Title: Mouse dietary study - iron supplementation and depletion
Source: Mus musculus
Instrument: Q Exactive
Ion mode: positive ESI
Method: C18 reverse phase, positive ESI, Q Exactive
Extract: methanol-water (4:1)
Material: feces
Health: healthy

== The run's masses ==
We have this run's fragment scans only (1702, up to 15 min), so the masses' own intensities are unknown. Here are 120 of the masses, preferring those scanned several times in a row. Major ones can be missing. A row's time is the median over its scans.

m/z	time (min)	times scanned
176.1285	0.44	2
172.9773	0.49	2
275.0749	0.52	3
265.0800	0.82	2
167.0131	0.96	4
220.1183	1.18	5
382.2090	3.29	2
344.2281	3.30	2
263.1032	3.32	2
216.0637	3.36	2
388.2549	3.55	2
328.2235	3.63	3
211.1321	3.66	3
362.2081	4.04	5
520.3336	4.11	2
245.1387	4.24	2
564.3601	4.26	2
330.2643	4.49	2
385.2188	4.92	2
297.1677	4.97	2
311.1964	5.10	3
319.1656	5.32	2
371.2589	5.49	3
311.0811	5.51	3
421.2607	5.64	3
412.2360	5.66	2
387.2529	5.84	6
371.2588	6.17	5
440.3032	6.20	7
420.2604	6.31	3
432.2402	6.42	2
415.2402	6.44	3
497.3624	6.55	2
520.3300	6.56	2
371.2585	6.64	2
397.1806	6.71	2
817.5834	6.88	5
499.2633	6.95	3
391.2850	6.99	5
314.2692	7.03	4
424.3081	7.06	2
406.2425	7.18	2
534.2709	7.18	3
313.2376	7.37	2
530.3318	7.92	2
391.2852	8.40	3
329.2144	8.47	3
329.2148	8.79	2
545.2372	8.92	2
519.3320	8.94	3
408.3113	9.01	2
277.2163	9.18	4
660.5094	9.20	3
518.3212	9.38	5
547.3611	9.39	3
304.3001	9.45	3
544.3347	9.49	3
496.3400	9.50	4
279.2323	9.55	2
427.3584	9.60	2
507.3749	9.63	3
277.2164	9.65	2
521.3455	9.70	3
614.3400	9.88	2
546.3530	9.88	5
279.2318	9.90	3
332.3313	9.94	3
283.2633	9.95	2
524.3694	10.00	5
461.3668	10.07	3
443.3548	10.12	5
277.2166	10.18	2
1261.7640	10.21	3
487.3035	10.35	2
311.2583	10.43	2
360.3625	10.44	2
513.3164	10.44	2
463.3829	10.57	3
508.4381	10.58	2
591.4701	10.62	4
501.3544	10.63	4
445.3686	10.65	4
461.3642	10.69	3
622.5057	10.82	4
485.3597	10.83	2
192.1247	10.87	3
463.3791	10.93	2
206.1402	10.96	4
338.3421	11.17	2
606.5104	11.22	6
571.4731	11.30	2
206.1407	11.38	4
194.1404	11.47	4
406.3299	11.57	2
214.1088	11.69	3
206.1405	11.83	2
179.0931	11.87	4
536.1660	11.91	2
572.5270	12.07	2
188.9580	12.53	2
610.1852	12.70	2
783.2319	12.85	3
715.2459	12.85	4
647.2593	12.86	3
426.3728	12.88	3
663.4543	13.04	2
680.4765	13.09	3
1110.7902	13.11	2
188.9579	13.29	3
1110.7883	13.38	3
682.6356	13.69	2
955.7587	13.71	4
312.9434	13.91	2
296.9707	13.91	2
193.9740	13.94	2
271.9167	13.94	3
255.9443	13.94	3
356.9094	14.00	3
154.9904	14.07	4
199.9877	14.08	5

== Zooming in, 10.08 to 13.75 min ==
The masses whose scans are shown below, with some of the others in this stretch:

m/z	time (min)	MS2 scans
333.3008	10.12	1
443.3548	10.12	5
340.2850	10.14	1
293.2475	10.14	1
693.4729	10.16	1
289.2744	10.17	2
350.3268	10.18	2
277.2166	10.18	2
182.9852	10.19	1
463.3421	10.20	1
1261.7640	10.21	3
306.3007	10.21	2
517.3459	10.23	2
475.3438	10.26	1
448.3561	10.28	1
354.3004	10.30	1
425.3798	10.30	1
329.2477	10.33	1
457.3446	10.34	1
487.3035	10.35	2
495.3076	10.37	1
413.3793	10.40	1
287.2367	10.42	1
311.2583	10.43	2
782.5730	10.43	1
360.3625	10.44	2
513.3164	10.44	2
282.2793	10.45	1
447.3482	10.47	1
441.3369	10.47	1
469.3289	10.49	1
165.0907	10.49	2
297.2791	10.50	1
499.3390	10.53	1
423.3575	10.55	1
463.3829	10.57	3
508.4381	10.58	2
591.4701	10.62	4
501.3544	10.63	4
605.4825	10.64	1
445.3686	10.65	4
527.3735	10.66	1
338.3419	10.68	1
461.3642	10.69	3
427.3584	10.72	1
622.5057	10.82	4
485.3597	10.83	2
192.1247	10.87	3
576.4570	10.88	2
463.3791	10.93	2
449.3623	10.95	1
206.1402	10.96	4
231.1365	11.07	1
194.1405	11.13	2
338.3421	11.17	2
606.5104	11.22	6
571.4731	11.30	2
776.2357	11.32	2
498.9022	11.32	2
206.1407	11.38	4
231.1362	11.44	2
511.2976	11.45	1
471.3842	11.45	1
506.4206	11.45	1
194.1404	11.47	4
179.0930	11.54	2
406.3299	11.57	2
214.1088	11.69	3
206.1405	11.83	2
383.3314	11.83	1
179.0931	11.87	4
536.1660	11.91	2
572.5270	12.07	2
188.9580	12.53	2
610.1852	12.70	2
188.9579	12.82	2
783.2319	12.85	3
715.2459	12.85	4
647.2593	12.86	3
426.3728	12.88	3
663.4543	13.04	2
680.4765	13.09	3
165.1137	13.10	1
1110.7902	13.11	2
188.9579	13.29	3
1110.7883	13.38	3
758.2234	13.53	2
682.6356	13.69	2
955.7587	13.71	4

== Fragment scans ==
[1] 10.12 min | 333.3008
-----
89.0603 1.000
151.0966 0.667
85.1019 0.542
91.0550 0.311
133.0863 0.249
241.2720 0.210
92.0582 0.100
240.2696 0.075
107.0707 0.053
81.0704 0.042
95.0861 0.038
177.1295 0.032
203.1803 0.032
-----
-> [M+H]+ of C19H40O4; a weak lead is 2-[2-(2-tridecoxyethoxy)ethoxy]ethanol, CCCCCCCCCCCCCOCCOCCOCCO or something close to it. Likely class: Organooxygen compounds.
Peaks:
  151.0966: C6H15O4+
  107.0707: C4H11O3+
  91.0550: C7H7+
  85.1019: C6H13+
  81.0704: C6H9+

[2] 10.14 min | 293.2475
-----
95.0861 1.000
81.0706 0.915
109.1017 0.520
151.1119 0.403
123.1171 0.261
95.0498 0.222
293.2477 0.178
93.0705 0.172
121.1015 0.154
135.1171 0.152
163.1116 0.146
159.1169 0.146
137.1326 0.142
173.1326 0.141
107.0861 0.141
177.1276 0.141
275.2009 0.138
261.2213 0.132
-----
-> C19H33O2+; most likely C19H32O2 as [M+H]+. No structure assigned. Likely class: Fatty Acyls.
Peaks:
  293.2477: C19H33O2+ (precursor)
  261.2213: C18H29O+ (CH4O lost)
  177.1276: C12H17O+
  163.1116: C11H15O+
  159.1169: C12H15+
  151.1119: C10H15O+
  137.1326: C10H17+
  135.1171: C10H15+
  123.1171: C9H15+
  121.1015: C9H13+
  109.1017: C8H13+
  107.0861: C8H11+
  95.0861: C7H11+
  95.0498: C6H7O+
  93.0705: C7H9+
  81.0706: C6H9+

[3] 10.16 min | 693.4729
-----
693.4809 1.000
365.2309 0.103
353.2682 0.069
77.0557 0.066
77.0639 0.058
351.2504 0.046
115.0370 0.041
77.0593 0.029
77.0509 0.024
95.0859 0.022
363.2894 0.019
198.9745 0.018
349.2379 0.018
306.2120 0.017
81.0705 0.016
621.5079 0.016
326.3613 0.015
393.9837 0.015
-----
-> Small ions: 95.0859 C7H11+, 81.0705 C6H9+, 77.0593 C3H9O2+.

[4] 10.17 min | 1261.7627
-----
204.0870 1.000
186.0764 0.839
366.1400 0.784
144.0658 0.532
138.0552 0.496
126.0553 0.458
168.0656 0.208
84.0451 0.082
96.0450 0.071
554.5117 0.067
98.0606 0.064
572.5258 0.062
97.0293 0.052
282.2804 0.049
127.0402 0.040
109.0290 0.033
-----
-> Ion formula probably C60H113N2O25+. This ion alone may not settle the call.
Peaks:
  366.1400: C14H24NO10+
  282.2804: C18H36NO+
  204.0870: C8H14NO5+
  186.0764: C8H12NO4+
  168.0656: C8H10NO3+
  144.0658: C6H10NO3+
  138.0552: C7H8NO2+
  126.0553: C6H8NO2+
  98.0606: C5H8NO+
  97.0293: C5H5O2+
  96.0450: C5H6NO+
  84.0451: C4H6NO+

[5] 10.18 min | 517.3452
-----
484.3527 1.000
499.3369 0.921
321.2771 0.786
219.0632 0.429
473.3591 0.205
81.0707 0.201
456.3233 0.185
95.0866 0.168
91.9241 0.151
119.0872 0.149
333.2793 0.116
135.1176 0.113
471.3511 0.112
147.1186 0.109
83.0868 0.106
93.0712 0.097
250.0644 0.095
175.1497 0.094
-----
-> Neutral losses: H2O to 499.3369. Small ions: 135.1176 C10H15+, 95.0866 C7H11+, 81.0707 C6H9+.

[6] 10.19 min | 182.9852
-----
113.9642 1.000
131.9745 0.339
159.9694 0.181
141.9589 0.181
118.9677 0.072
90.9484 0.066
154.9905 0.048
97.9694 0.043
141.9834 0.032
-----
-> Reads as inorganic or metal-containing ion.

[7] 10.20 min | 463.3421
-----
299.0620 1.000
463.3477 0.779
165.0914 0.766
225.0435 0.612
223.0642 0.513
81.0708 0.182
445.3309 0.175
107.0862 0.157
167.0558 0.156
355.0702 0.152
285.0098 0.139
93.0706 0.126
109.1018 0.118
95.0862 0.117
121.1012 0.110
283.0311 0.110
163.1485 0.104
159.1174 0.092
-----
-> Small ions: 163.1485 C12H19+, 159.1174 C12H15+, 121.1012 C9H13+, 109.1018 C8H13+, 107.0862 C8H11+, 95.0862 C7H11+, 93.0706 C7H9+, 81.0708 C6H9+.

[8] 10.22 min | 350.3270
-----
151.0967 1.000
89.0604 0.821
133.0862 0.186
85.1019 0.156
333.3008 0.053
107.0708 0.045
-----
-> Comes out with scan 1, and the two masses fit one molecule, C19H40O4, as [M+H]+ there and [M+NH4]+ here. [M+NH4]+ of C19H40O4; a weak lead is 2-[2-(2-tridecoxyethoxy)ethoxy]ethanol, CCCCCCCCCCCCCOCCOCCOCCO or something close to it. Likely class: Organooxygen compounds.
Peaks:
  333.3008: C19H41O4+ (NH3 lost)
  151.0967: C6H15O4+
  107.0708: C4H11O3+
  85.1019: C6H13+

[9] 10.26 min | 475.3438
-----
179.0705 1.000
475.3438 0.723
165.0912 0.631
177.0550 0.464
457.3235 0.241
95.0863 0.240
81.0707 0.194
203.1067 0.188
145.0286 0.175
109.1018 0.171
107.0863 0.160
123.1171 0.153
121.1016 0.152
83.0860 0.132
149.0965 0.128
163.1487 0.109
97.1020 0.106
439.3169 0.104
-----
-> Ion formula probably C29H47O5+. The call may need more than this one scan.
Peaks:
  475.3438: C29H47O5+ (precursor)
  203.1067: C13H15O2+
  179.0705: C10H11O3+
  177.0550: C10H9O3+
  165.0912: C10H13O2+
  163.1487: C12H19+
  149.0965: C10H13O+
  145.0286: C9H5O2+
  123.1171: C9H15+
  121.1016: C9H13+
  109.1018: C8H13+
  107.0863: C8H11+
  97.1020: C7H13+
  95.0863: C7H11+
  83.0860: C6H11+
  81.0707: C6H9+

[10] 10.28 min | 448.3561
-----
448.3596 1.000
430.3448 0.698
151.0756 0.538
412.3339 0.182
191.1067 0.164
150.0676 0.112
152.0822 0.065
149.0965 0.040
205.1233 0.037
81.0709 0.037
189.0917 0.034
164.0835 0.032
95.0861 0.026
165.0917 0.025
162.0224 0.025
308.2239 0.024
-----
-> Small ions: 152.0822 C7H10N3O+, 81.0709 C6H9+. Ranked ion formulas (unconfirmed): C24H51NO4P+ 0.31.

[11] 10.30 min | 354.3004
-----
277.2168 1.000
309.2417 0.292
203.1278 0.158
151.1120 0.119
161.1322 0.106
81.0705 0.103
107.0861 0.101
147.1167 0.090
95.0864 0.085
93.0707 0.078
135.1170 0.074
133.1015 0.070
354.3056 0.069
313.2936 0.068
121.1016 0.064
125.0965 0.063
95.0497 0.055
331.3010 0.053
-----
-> Tentatively the lipid FA 21:3;O (C21H36O3, [M+NH4]+).
Peaks:
  354.3056: C21H40NO3+ (precursor)
  277.2168: C18H29O2+
  161.1322: C12H17+
  151.1120: C10H15O+
  147.1167: C11H15+
  135.1170: C10H15+
  133.1015: C10H13+
  125.0965: C8H13O+
  121.1016: C9H13+
  107.0861: C8H11+
  95.0864: C7H11+
  95.0497: C6H7O+
  93.0707: C7H9+
  81.0705: C6H9+

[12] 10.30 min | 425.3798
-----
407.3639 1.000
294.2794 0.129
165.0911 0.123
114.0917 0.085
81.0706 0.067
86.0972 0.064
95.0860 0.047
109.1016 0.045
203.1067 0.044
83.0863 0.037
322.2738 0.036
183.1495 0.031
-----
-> Small ions: 114.0917 C6H12NO+, 86.0972 C5H12N+, 81.0706 C6H9+.

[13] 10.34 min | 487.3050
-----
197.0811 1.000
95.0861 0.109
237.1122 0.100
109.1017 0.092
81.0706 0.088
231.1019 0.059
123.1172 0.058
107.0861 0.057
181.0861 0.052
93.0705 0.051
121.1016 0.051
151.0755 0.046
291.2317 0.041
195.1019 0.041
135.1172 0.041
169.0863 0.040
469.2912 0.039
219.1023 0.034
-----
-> Ion formula C29H43O6+; adduct and structure open. Likely class: Prenol lipids.
Peaks:
  291.2317: C19H31O2+
  237.1122: C13H17O4+
  231.1019: C14H15O3+
  197.0811: C10H13O4+
  195.1019: C11H15O3+
  181.0861: C10H13O3+
  151.0755: C9H11O2+
  135.1172: C10H15+
  123.1172: C9H15+
  121.1016: C9H13+
  109.1017: C8H13+
  107.0861: C8H11+
  95.0861: C7H11+
  93.0705: C7H9+
  81.0706: C6H9+

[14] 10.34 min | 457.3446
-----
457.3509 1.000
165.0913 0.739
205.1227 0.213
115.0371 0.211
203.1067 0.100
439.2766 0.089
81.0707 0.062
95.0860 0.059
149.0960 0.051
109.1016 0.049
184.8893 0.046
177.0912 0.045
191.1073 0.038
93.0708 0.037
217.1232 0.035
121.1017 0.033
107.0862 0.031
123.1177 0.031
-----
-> Small ions: 109.1016 C8H13+, 95.0860 C7H11+, 81.0707 C6H9+. Ranked ion formulas (unconfirmed): C26H50O4P+ 0.25.

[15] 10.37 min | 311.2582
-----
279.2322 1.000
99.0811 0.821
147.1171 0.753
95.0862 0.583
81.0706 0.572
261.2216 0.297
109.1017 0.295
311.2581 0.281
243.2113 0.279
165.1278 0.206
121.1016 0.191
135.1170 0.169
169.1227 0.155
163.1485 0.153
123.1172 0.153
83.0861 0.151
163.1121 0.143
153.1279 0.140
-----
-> Tentatively the lipid FA 18:2;O methyl ester (C19H34O3, [M+H]+).
Peaks:
  311.2581: C19H35O3+ (precursor)
  279.2322: C18H31O2+ (CH4O lost)
  261.2216: C18H29O+
  243.2113: C18H27+
  169.1227: C10H17O2+
  165.1278: C11H17O+
  163.1485: C12H19+
  163.1121: C11H15O+
  153.1279: C10H17O+
  147.1171: C11H15+
  135.1170: C10H15+
  123.1172: C9H15+
  121.1016: C9H13+
  109.1017: C8H13+
  99.0811: C6H11O+
  95.0862: C7H11+
  83.0861: C6H11+
  81.0706: C6H9+

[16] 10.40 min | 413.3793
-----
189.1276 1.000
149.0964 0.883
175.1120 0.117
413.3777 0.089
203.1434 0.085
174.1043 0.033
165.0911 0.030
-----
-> [M+H-H2O]+ of C29H50O2; a weak lead is alpha-Tocopherol, Cc1c(C)c2c(c(C)c1O)CCC(C)(CCCC(C)CCCC(C)CCCC(C)C)O2 or something close to it. Likely class: Prenol lipids.
Peaks:
  413.3777: C29H49O+ (precursor)
  203.1434: C14H19O+
  189.1276: C13H17O+
  175.1120: C12H15O+
  149.0964: C10H13O+

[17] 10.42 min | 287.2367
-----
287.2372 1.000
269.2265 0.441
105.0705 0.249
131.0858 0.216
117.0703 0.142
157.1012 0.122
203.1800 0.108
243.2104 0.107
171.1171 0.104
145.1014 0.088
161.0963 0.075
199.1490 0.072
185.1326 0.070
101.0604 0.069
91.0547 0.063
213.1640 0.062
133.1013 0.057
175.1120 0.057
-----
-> Ion formula C20H31O+; adduct and structure open.
Peaks:
  287.2372: C20H31O+ (precursor)
  269.2265: C20H29+ (H2O lost)
  213.1640: C16H21+ (C4H10O lost)
  203.1800: C15H23+ (C5H8O lost)
  199.1490: C15H19+ (C5H12O lost)
  185.1326: C14H17+
  175.1120: C12H15O+
  171.1171: C13H15+
  161.0963: C11H13O+
  157.1012: C12H13+
  145.1014: C11H13+
  133.1013: C10H13+
  131.0858: C10H11+
  117.0703: C9H9+
  105.0705: C8H9+
  91.0547: C7H7+

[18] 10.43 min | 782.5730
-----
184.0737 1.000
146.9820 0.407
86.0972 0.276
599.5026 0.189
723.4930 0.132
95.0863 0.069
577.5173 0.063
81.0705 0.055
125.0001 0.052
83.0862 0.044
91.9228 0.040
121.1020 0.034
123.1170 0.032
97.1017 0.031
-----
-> Ion formula C42H82NNaO8P+; adduct and structure open. Likely class: Glycerophospholipids.
Peaks:
  723.4930: C39H73NaO8P+ (C3H9N lost)
  599.5026: C37H68NaO4+
  577.5173: C35H70NaO4+
  146.9820: C2H5NaO4P+
  95.0863: C7H11+
  86.0972: C5H12N+
  83.0862: C6H11+
  81.0705: C6H9+

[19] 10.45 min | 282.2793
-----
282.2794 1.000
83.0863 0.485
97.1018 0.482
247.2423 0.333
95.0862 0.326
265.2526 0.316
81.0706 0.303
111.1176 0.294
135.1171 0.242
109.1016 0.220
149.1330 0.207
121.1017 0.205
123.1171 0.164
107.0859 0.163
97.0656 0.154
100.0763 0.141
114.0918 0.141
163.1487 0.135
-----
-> Tentatively the lipid FA 18:1 amide (C18H35NO, [M+H]+).
Peaks:
  282.2794: C18H36NO+ (precursor)
  265.2526: C18H33O+ (NH3 lost)
  247.2423: C18H31+ (H2O + NH3 lost)
  149.1330: C11H17+
  135.1171: C10H15+
  123.1171: C9H15+
  121.1017: C9H13+
  114.0918: C6H12NO+
  111.1176: C8H15+
  109.1016: C8H13+
  107.0859: C8H11+
  100.0763: C5H10NO+
  97.1018: C7H13+
  97.0656: C6H9O+
  95.0862: C7H11+
  83.0863: C6H11+
  81.0706: C6H9+

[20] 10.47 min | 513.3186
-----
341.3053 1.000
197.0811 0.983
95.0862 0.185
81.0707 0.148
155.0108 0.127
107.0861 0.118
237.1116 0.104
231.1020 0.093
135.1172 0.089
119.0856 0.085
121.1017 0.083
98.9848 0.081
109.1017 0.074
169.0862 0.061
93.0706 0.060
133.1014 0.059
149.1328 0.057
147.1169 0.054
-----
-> Tentatively the lipid LPG 18:0 (C24H49O9P, [M+H]+).
Peaks:
  341.3053: C21H41O3+
  231.1020: C14H15O3+
  197.0811: C10H13O4+
  169.0862: C9H13O3+
  155.0108: C3H8O5P+
  149.1328: C11H17+
  147.1169: C11H15+
  135.1172: C10H15+
  133.1014: C10H13+
  121.1017: C9H13+
  119.0856: C9H11+
  109.1017: C8H13+
  107.0861: C8H11+
  98.9848: H4O4P+
  95.0862: C7H11+
  93.0706: C7H9+
  81.0707: C6H9+

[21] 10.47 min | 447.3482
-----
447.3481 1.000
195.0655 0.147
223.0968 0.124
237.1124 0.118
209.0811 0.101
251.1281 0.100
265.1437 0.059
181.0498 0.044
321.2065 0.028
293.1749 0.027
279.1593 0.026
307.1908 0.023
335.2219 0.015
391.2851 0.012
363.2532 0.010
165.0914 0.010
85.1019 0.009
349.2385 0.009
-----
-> Ion formula probably C28H47O4+. This scan alone may not settle the call.
Peaks:
  447.3481: C28H47O4+ (precursor)
  391.2851: C24H39O4+ (C4H8 lost)
  363.2532: C22H35O4+ (C6H12 lost)
  349.2385: C21H33O4+ (C7H14 lost)
  335.2219: C20H31O4+
  321.2065: C19H29O4+
  307.1908: C18H27O4+
  293.1749: C17H25O4+
  279.1593: C16H23O4+
  265.1437: C15H21O4+
  251.1281: C14H19O4+
  237.1124: C13H17O4+
  223.0968: C12H15O4+
  209.0811: C11H13O4+
  195.0655: C10H11O4+
  181.0498: C9H9O4+
  165.0914: C10H13O2+
  85.1019: C6H13+

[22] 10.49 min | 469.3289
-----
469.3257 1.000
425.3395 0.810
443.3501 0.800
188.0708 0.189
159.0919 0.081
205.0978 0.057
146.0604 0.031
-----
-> Neutral losses: CO2 to 425.3395. Small ions: 159.0919 C10H11N2+.

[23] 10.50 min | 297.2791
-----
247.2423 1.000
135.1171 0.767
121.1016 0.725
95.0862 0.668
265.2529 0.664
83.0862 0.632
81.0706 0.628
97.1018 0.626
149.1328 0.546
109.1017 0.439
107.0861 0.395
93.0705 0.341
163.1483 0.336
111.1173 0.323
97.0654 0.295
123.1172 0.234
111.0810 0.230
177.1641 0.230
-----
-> C19H37O2+; most likely C19H36O2 as [M+H]+. No structure assigned. Likely class: Fatty Acyls.
Peaks:
  265.2529: C18H33O+ (CH4O lost)
  247.2423: C18H31+
  163.1483: C12H19+
  149.1328: C11H17+
  135.1171: C10H15+
  123.1172: C9H15+
  121.1016: C9H13+
  111.1173: C8H15+
  111.0810: C7H11O+
  109.1017: C8H13+
  107.0861: C8H11+
  97.1018: C7H13+
  97.0654: C6H9O+
  95.0862: C7H11+
  93.0705: C7H9+
  83.0862: C6H11+
  81.0706: C6H9+

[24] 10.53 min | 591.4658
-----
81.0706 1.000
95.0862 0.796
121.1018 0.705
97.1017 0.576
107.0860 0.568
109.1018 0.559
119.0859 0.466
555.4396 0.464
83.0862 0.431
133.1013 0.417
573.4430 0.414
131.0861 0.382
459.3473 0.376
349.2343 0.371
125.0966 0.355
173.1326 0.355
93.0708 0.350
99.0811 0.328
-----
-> Small ions: 173.1326 C13H17+, 133.1013 C10H13+, 131.0861 C10H11+, 125.0966 C8H13O+, 121.1018 C9H13+, 119.0859 C9H11+, 109.1018 C8H13+, 107.0860 C8H11+, 99.0811 C6H11O+, 97.1017 C7H13+, 95.0862 C7H11+, 93.0708 C7H9+, 83.0862 C6H11+, 81.0706 C6H9+. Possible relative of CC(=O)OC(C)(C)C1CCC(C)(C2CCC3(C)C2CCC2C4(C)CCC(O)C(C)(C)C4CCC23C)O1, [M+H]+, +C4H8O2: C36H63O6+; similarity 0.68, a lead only.

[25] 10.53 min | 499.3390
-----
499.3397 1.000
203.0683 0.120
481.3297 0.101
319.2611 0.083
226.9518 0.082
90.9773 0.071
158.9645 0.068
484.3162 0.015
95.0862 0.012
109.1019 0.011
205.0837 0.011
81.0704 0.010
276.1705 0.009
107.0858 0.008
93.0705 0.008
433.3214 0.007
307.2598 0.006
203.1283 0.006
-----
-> C29H48NaO5+; most likely C29H48O5 as [M+Na]+. No structure assigned.
Ranked candidates for C29H48O5 [M+Na]+:
  CC1=C(C)C(=O)C(CCC(C)(O)CCCC(C)CCCC(C)CCCC(C)C(=O)O)=C(C)C1=O (16%)
  Cc1c(O)c(C)c2c(c1CO)OC(C)(CCCC(C)CCCC(C)CCCC(C)C(=O)O)CC2 (in silico) (5%)
  something else (79%)
Peaks:
  499.3397: C29H48NaO5+ (precursor)
  484.3162: C28H45NaO5+•
  481.3297: C29H46NaO4+ (H2O lost)
  319.2611: C19H36NaO2+
  205.0837: C10H14NaO3+
  203.1283: C10H19O4+
  203.0683: C10H12NaO3+
  109.1019: C8H13+
  107.0858: C8H11+
  95.0862: C7H11+
  93.0705: C7H9+
  81.0704: C6H9+

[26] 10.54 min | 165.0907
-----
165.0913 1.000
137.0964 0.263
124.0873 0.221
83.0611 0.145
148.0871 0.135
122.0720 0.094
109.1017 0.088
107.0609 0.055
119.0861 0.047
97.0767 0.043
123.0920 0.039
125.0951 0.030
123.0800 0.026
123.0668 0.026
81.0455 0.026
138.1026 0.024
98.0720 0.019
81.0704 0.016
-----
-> Ion formula C10H13O2+; adduct and structure open. This scan alone may not settle the call.

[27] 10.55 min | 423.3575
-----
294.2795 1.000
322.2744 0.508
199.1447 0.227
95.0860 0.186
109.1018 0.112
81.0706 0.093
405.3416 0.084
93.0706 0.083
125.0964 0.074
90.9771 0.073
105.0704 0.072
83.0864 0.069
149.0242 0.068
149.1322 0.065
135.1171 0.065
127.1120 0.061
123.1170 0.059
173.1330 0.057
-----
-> Ion formula probably C25H47N2O3+.
Peaks:
  322.2744: C20H36NO2+
  294.2795: C19H36NO+
  199.1447: C10H19N2O2+
  173.1330: C13H17+
  149.1322: C11H17+
  149.0242: C8H5O3+
  135.1171: C10H15+
  127.1120: C8H15O+
  125.0964: C8H13O+
  123.1170: C9H15+
  109.1018: C8H13+
  105.0704: C8H9+
  95.0860: C7H11+
  93.0706: C7H9+
  83.0864: C6H11+
  81.0706: C6H9+

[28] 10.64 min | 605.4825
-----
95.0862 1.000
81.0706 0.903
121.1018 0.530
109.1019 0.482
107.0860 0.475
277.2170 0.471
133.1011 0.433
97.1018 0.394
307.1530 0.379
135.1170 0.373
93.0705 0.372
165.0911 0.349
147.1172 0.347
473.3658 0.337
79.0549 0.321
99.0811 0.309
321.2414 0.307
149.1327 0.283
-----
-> Small ions: 149.1327 C11H17+, 147.1172 C11H15+, 135.1170 C10H15+, 133.1011 C10H13+, 121.1018 C9H13+, 109.1019 C8H13+, 107.0860 C8H11+, 99.0811 C6H11O+, 97.1018 C7H13+, 95.0862 C7H11+, 93.0705 C7H9+, 81.0706 C6H9+, 79.0549 C6H7+. Ranked ion formulas (unconfirmed): C34H69O6S+ 0.11.

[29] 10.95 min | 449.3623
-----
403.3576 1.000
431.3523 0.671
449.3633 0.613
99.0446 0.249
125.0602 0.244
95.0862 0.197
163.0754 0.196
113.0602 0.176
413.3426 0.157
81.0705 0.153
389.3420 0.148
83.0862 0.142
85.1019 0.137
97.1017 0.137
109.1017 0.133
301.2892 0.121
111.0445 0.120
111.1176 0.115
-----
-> Ion formula C28H49O4+; adduct and structure open.
Peaks:
  449.3633: C28H49O4+ (precursor)
  431.3523: C28H47O3+ (H2O lost)
  413.3426: C28H45O2+ (2 H2O lost)
  403.3576: C27H47O2+ (CH2O2 lost)
  389.3420: C26H45O2+ (C2H4O2 lost)
  301.2892: C22H37+
  163.0754: C10H11O2+
  125.0602: C7H9O2+
  113.0602: C6H9O2+
  111.1176: C8H15+
  111.0445: C6H7O2+
  109.1017: C8H13+
  99.0446: C5H7O2+
  97.1017: C7H13+
  95.0862: C7H11+
  85.1019: C6H13+
  83.0862: C6H11+
  81.0705: C6H9+

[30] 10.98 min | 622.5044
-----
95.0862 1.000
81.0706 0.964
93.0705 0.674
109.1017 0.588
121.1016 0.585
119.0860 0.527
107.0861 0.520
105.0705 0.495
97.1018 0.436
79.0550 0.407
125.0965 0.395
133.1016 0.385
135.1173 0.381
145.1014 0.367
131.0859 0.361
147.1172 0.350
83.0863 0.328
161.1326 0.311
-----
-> Ion formula probably C37H68NO6+.
Ranked candidates for C37H64O6 [M+NH4]+:
  CCCCCC1OC1CC=CCCCCCCCC(=O)OCOC(=O)CCCCCCCC=CCC1OC1CCCCC (10%)
  CCCCCCCCCCC(O)C1CCC(C2CCC(C3CCC(CCCCCCCCCC4=CC(C)OC4=O)O3)O2)O1 (4%)
  Chamuvarinin, CCCCCCC1CCCC(C2CCC(C3CCC(C(O)CCCCCCCCCCCCC4=CC(C)OC4=O)O3)O2)O1 (4%)
  CCCCCCCCCCC(O)C1CCC(C2CCC(C(O)CCCCCCCCCC=CCC3=CC(C)OC3=O)O2)O1 (4%)
  CCCCCCCCCCCCC(O)C1CCC(C2CCC(CC=CCCCCCCC(O)CC3=CC(C)OC3=O)O2)O1 (3%)
  something else (75%)
Peaks:
  161.1326: C12H17+
  147.1172: C11H15+
  145.1014: C11H13+
  135.1173: C10H15+
  133.1016: C10H13+
  131.0859: C10H11+
  125.0965: C8H13O+
  121.1016: C9H13+
  119.0860: C9H11+
  109.1017: C8H13+
  107.0861: C8H11+
  105.0705: C8H9+
  97.1018: C7H13+
  95.0862: C7H11+
  93.0705: C7H9+
  83.0863: C6H11+
  81.0706: C6H9+
  79.0550: C6H7+

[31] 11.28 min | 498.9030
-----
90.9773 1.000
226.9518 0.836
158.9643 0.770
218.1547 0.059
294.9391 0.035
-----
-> Reads as salt cluster ion.

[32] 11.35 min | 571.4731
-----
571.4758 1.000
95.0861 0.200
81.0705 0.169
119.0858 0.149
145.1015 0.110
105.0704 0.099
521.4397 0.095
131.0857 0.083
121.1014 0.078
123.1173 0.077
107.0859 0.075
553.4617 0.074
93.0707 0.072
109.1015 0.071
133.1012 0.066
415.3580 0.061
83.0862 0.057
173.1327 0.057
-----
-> Ion formula probably C37H63O4+. This ion alone may not settle the call.
Peaks:
  571.4758: C37H63O4+ (precursor)
  553.4617: C37H61O3+ (H2O lost)
  521.4397: C36H57O2+
  415.3580: C28H47O2+
  173.1327: C13H17+
  145.1015: C11H13+
  133.1012: C10H13+
  131.0857: C10H11+
  123.1173: C9H15+
  121.1014: C9H13+
  119.0858: C9H11+
  109.1015: C8H13+
  107.0859: C8H11+
  105.0704: C8H9+
  95.0861: C7H11+
  93.0707: C7H9+
  83.0862: C6H11+
  81.0705: C6H9+

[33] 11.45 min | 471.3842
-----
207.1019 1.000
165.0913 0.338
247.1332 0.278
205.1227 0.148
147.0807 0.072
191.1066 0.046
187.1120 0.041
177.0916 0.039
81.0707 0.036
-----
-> Ion formula C31H51O3+; adduct and structure open. Likely class: Prenol lipids.
Peaks:
  247.1332: C15H19O3+
  207.1019: C12H15O3+
  205.1227: C13H17O2+
  191.1066: C12H15O2+
  187.1120: C13H15O+
  165.0913: C10H13O2+
  147.0807: C10H11O+

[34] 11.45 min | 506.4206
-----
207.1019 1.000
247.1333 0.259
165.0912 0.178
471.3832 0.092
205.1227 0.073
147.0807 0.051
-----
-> Ion formula C31H56NO4+; adduct and structure open. Likely class: Prenol lipids.
Peaks:
  471.3832: C31H51O3+ (H2O + NH3 lost)
  247.1333: C15H19O3+
  207.1019: C12H15O3+
  205.1227: C13H17O2+
  165.0912: C10H13O2+
  147.0807: C10H11O+

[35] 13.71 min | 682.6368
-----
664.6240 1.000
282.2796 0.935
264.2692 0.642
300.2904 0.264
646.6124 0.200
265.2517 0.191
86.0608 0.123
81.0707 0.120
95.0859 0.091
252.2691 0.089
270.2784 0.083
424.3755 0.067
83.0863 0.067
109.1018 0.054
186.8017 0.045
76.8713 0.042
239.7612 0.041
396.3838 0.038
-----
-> C42H84NO5+; most likely C42H83NO5 as [M+H]+. No structure assigned. Likely class: Sphingolipids.
Peaks:
  664.6240: C42H82NO4+ (H2O lost)
  300.2904: C18H38NO2+
  282.2796: C18H36NO+
  264.2692: C18H34N+
  252.2691: C17H34N+
  109.1018: C8H13+
  95.0859: C7H11+
  86.0608: C4H8NO+
  83.0863: C6H11+
  81.0707: C6H9+

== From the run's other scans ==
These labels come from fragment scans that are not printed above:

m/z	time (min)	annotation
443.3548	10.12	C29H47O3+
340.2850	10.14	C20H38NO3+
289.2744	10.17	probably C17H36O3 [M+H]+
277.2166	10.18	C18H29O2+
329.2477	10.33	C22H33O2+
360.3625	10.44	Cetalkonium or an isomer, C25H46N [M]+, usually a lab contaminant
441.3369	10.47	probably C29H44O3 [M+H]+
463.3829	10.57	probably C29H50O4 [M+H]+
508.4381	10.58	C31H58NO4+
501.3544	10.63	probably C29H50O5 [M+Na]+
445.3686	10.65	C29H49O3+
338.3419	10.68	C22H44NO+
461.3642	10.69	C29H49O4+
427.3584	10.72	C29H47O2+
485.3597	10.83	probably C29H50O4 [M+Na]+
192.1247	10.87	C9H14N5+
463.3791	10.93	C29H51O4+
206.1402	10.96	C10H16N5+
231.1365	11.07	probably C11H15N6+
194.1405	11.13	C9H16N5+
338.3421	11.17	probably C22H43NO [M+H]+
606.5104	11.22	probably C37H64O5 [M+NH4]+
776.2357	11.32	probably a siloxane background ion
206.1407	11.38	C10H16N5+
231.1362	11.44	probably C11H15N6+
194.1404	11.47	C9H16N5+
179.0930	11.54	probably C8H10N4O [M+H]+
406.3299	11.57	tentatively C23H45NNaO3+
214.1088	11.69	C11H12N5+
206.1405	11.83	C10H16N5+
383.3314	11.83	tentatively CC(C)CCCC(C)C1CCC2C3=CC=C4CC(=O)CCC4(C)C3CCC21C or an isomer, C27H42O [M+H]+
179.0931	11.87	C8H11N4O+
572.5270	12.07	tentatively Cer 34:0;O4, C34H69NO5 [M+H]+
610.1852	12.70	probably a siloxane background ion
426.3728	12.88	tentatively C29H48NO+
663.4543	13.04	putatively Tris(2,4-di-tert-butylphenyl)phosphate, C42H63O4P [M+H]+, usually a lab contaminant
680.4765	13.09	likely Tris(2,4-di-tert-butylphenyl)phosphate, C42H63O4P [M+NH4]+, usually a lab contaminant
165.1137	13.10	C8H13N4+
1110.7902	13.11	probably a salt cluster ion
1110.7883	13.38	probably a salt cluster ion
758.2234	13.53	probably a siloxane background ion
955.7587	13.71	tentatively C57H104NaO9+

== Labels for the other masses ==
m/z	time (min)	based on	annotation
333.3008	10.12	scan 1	tentatively 2-[2-(2-tridecoxyethoxy)ethoxy]ethanol or an isomer, C19H40O4 [M+H]+, usually a lab contaminant
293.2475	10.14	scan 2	probably C19H32O2 [M+H]+
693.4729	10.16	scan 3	unassigned
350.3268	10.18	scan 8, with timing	probably [M+NH4]+ of the molecule that gives 333.3008 (tentatively 2-[2-(2-tridecoxyethoxy)ethoxy]ethanol or an isomer), usually a lab contaminant
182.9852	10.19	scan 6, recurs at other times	probably an inorganic or metal-containing ion (perhaps background, or a peak's tail)
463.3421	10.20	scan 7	unassigned
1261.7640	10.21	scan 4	tentatively C60H113N2O25+
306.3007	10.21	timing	probably [M+NH4]+ of the molecule that gives 289.2744 (C17H36O3)
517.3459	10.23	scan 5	unassigned
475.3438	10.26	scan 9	tentatively C29H47O5+
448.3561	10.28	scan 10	unassigned
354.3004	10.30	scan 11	tentatively FA 21:3;O, C21H36O3 [M+NH4]+
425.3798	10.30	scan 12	unassigned
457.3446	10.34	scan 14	unassigned
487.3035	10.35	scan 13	C29H43O6+
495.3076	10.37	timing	probably [M+H-H2O]+ of the molecule that gives 513.3164 (tentatively LPG 18:0)
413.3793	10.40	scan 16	tentatively alpha-Tocopherol or an isomer, C29H50O2 [M+H-H2O]+
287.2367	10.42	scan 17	C20H31O+
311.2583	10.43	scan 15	tentatively FA 18:2;O methyl ester, C19H34O3 [M+H]+
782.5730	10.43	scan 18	C42H82NNaO8P+
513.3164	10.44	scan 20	tentatively LPG 18:0, C24H49O9P [M+H]+
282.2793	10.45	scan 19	tentatively FA 18:1 amide, C18H35NO [M+H]+, usually a lab contaminant
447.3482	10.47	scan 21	tentatively C28H47O4+
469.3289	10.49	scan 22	unassigned
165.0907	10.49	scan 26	probably C10H13O2+
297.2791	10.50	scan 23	probably C19H36O2 [M+H]+
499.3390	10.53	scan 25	probably C29H48O5 [M+Na]+
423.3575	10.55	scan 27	tentatively C25H47N2O3+
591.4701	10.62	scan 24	unassigned
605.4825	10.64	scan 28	unassigned
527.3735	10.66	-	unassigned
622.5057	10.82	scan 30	tentatively C37H68NO6+
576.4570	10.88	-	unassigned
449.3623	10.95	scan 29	C28H49O4+
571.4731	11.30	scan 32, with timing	probably [M+H-H2O]+ of the molecule that gives 606.5104 (C37H64O5)
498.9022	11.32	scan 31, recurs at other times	probably a salt cluster ion (perhaps background, or a peak's tail)
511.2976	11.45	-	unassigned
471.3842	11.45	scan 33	C31H51O3+
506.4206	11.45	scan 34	C31H56NO4+
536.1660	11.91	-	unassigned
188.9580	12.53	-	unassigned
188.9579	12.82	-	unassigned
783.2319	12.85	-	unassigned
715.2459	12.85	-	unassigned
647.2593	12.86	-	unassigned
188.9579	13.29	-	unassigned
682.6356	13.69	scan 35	probably C42H83NO5 [M+H]+

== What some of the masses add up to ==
- At 10.12 min, 2 masses probably come from one molecule, tentatively 2-[2-(2-tridecoxyethoxy)ethoxy]ethanol or an isomer (C19H40O4), usually a lab contaminant: 333.3008 [M+H]+ and 350.3268 [M+NH4]+.
- At 10.17 min, 2 masses probably come from one molecule, C17H36O3: 289.2744 [M+H]+ and 306.3007 [M+NH4]+.
- At 10.44 min, 2 masses probably come from one molecule, tentatively LPG 18:0 (C24H49O9P): 513.3164 [M+H]+ and 495.3076 [M+H-H2O]+.
- At 11.22 min, 2 masses probably come from one molecule, C37H64O5: 606.5104 [M+NH4]+ and 571.4731 [M+H-H2O]+.